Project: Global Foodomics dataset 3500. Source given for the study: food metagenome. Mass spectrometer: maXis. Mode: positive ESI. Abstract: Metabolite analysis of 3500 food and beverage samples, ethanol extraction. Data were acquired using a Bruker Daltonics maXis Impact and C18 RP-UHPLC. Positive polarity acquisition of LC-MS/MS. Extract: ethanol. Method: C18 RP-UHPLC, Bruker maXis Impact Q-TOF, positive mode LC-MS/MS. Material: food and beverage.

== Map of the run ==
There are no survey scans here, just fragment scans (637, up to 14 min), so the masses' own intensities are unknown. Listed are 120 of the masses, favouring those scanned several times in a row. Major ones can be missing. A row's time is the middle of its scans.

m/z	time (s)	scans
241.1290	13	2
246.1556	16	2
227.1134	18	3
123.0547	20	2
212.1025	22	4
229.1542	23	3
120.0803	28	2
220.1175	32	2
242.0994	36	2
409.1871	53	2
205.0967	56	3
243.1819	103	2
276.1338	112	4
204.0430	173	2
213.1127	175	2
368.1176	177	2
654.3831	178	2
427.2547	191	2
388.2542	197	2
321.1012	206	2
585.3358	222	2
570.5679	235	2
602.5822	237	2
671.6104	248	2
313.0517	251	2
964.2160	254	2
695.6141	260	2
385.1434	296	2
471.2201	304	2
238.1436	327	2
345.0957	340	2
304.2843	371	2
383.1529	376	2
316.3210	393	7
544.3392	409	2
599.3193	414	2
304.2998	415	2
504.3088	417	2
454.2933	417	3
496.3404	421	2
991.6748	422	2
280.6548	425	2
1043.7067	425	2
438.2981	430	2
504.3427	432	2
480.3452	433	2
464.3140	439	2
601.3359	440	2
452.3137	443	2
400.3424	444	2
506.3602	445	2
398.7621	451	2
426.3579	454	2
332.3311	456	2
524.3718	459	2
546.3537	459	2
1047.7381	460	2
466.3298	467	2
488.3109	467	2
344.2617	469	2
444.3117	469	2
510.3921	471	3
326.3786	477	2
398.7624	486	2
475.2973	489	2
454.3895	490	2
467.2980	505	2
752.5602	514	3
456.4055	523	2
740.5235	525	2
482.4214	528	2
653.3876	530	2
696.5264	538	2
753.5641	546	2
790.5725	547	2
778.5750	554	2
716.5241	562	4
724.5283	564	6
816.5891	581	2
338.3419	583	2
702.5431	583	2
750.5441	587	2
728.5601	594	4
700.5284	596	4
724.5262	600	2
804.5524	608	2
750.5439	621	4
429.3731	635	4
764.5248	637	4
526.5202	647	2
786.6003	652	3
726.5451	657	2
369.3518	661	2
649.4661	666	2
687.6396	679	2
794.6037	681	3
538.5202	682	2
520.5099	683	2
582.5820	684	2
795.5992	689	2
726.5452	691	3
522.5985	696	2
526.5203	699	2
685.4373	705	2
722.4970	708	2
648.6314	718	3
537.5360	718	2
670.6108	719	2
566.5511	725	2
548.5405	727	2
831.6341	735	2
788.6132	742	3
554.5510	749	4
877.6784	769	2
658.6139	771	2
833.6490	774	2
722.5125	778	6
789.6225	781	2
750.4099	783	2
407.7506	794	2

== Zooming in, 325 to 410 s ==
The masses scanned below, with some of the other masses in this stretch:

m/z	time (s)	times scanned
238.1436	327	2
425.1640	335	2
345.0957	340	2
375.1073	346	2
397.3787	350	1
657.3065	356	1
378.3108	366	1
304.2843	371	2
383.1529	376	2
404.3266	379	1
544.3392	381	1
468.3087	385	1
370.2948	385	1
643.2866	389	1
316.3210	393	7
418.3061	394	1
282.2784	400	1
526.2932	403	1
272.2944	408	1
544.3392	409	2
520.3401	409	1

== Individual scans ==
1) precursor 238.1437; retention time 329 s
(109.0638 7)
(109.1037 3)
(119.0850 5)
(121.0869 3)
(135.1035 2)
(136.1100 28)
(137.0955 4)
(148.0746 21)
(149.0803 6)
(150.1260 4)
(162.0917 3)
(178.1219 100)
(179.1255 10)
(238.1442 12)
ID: Ion C13H20NO3+, likely [M+H]+ of C13H19NO3; structure open.
Peak formulas, by exact mass:
- 238.1442 C13H20NO3+ (precursor)
- 178.1219 C11H16NO+
- 148.0746 C9H10NO+
- 137.0955 C9H13O+
- 119.0850 C9H11+
- 109.0638 C7H9O+

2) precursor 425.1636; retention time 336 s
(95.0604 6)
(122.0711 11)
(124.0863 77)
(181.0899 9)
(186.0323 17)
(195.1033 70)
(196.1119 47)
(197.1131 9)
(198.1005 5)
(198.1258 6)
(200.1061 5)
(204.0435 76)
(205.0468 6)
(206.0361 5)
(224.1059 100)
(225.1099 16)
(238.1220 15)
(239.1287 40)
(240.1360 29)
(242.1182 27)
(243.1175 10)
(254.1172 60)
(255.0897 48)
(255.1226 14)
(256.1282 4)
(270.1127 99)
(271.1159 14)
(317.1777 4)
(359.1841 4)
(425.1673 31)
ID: By mass alone: 124.0863 C6H10N3+, 95.0604 C5H7N2+. Candidate ion formulas, none certain: C22H25N4O3S+, score 0.31. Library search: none.

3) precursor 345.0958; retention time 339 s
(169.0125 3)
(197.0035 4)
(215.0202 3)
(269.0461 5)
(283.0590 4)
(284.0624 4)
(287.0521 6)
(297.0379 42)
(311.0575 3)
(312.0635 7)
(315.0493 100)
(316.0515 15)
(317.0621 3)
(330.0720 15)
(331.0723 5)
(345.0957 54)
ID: Likely Nevadensin, COc1ccc(-c2cc(=O)c3c(O)c(OC)c(O)c(OC)c3o2)cc1 (C18H16O7, [M+H]+). Class: Flavonoids.
Peak formulas, by exact mass:
- 345.0957 C18H17O7+ (precursor)
- 330.0720 C17H14O7+•
- 315.0493 C16H11O7+
- 297.0379 C16H9O6+
- 283.0590 C16H11O5+
Ranked candidates for C18H16O7 [M+H]+:
- 0.74 Nevadensin, COc1ccc(-c2cc(=O)c3c(O)c(OC)c(O)c(OC)c3o2)cc1
- 0.26 something else

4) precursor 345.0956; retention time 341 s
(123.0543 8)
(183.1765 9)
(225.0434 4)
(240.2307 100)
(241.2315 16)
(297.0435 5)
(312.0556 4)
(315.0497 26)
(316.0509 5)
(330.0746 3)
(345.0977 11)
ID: Composition C18H17O7+; not identified further. This scan alone may not settle the call. Much of the strong signal is not assigned to this ion.

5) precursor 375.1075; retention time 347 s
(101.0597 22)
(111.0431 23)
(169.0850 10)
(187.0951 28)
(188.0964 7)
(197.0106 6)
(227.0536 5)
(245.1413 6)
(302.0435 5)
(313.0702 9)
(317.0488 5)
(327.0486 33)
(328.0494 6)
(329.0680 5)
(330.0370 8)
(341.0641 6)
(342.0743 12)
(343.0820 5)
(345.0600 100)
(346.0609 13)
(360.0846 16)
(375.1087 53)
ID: [M+H]+ of C19H18O8. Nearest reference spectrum skullcapflavone II, COc1cccc(O)c1-c1cc(=O)c2c(O)c(OC)c(OC)c(OC)c2o1; the fit is partial, so an isomer is as likely. Compound class: Phenylpropanoids and polyketides / Flavonoids.
Peak formulas, by exact mass:
- 375.1087 C19H19O8+ (precursor)
- 360.0846 C18H16O8+•
- 345.0600 C17H13O8+
- 342.0743 C18H14O7+•
- 327.0486 C17H11O7+
- 227.0536 C10H11O6+

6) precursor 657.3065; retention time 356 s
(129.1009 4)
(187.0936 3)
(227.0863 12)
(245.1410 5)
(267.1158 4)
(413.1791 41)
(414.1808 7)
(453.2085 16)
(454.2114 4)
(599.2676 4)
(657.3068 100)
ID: Tentative composition C30H50NaO14+.
Peak formulas, by exact mass:
- 657.3068 C30H50NaO14+ (precursor)
- 267.1158 C21H15+
- 187.0936 C7H16NaO4+

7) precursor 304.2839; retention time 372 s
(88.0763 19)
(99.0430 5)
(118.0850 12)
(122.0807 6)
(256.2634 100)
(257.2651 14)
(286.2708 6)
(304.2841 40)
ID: Tentatively N,N-bis(2-hydroxyethyl)tridecan-1-amine oxide, CCCCCCCCCCCCC[N+]([O-])(CCO)CCO or a related isomer (C17H37NO3, [M+H]+). Class: Organonitrogen compounds.
Peak formulas, by exact mass:
- 304.2841 C17H38NO3+ (precursor)
- 256.2634 C16H34NO+
- 122.0807 C4H12NO3+
- 118.0850 C5H12NO2+
- 99.0430 C5H7O2+
- 88.0763 C4H10NO+

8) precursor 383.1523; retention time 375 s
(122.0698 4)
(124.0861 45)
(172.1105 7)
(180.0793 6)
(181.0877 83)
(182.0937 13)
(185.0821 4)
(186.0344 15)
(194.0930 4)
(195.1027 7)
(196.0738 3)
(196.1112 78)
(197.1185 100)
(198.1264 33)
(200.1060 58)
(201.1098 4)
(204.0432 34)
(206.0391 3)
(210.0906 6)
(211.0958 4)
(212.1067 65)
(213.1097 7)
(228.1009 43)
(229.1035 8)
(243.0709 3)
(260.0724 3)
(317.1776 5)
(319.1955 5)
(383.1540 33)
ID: Tentative composition C20H23N4O2S+. Class: Benzene and substituted derivatives.
Peak formulas, by exact mass:
- 383.1540 C20H23N4O2S+ (precursor)
- 228.1009 C14H14NO2+
- 212.1067 C14H14NO+
- 210.0906 C14H12NO+
- 200.1060 C13H14NO+
- 198.1264 C14H16N+
- 197.1185 C14H15N+•
- 124.0861 C6H10N3+

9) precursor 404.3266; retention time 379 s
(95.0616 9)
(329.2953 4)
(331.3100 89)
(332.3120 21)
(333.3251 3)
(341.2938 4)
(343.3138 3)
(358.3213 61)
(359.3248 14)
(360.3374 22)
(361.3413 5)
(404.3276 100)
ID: Ion C24H42N3O2+, likely [M+H]+ of C24H41N3O2; structure open. Class: Carboxylic acids and derivatives.
Peak formulas, by exact mass:
- 404.3276 C24H42N3O2+ (precursor)
- 360.3374 C23H42N3+
- 358.3213 C23H40N3+
- 331.3100 C22H39N2+
- 329.2953 C22H37N2+
Ranked candidates for C24H41N3O2 [M+H]+:
- 0.20 CCCCCCCCC=CCCCCCCCC1NC(C(=O)O)Cc2[nH]cnc21 (in silico)
- 0.80 something else

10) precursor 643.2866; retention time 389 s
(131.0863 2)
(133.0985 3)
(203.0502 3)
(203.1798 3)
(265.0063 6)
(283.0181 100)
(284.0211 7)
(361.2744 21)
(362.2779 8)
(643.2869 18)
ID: Lipid LPI 20:4 (C29H49O12P, [M+Na]+); chains and positions are not fixed.
Peak formulas, by exact mass:
- 643.2869 C29H49NaO12P+ (precursor)
- 361.2744 C23H37O3+
- 283.0181 C6H13NaO9P+
- 265.0063 C6H11NaO8P+

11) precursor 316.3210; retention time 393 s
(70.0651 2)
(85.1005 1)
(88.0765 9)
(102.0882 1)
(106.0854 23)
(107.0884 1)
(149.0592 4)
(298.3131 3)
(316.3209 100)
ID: Composition C19H42NO2+; not identified further.
Peak formulas, by exact mass:
- 316.3209 C19H42NO2+ (precursor)
- 85.1005 C6H13+

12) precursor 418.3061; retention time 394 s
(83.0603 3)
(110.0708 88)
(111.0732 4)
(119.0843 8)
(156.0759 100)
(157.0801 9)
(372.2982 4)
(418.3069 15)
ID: Ion C24H40N3O3+, likely [M+H]+ of C24H39N3O3; structure open. Class: Carboxylic acids and derivatives.
Peak formulas, by exact mass:
- 418.3069 C24H40N3O3+ (precursor)
- 372.2982 C23H38N3O+
- 156.0759 C6H10N3O2+
- 119.0843 C9H11+
- 110.0708 C5H8N3+

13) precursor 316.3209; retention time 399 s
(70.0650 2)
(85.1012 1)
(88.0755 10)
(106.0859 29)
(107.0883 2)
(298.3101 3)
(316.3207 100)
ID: Composition C19H42NO2+; not identified further.
Peak formulas, by exact mass:
- 316.3207 C19H42NO2+ (precursor)
- 298.3101 C19H40NO+

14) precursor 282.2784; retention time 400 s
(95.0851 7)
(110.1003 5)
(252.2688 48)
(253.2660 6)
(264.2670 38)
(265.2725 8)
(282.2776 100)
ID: Composition C18H36NO+; not identified further.
Peak formulas, by exact mass:
- 282.2776 C18H36NO+ (precursor)
- 264.2670 C18H34N+
- 252.2688 C17H34N+
- 95.0851 C7H11+

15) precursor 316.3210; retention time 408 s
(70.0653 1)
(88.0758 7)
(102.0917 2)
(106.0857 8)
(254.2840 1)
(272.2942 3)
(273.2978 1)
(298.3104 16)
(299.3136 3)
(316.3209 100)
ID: Composition C19H42NO2+; not identified further.
Peak formulas, by exact mass:
- 316.3209 C19H42NO2+ (precursor)
- 298.3104 C19H40NO+
- 272.2942 C17H38NO+
- 254.2840 C17H36N+

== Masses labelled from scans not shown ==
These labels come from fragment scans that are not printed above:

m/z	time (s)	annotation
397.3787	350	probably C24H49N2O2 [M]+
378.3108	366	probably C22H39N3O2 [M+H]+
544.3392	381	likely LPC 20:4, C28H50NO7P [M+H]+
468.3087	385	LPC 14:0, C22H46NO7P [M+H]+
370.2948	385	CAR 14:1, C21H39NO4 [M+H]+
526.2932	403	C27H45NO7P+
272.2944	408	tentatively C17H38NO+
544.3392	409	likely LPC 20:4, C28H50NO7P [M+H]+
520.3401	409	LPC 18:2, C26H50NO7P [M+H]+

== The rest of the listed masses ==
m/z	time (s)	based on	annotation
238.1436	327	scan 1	probably C13H19NO3 [M+H]+
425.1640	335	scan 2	not assigned
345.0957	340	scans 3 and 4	likely Nevadensin, C18H16O7 [M+H]+
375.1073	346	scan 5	tentatively skullcapflavone II or an isomer, C19H18O8 [M+H]+
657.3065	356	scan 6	tentatively C30H50NaO14+
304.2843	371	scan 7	tentatively N,N-bis(2-hydroxyethyl)tridecan-1-amine oxide or an isomer, C17H37NO3 [M+H]+, usually a lab contaminant
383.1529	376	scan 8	tentatively C20H23N4O2S+
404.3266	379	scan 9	probably C24H41N3O2 [M+H]+
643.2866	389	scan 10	LPI 20:4, C29H49O12P [M+Na]+
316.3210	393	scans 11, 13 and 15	C19H42NO2+
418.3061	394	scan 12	probably C24H39N3O3 [M+H]+
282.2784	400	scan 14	C18H36NO+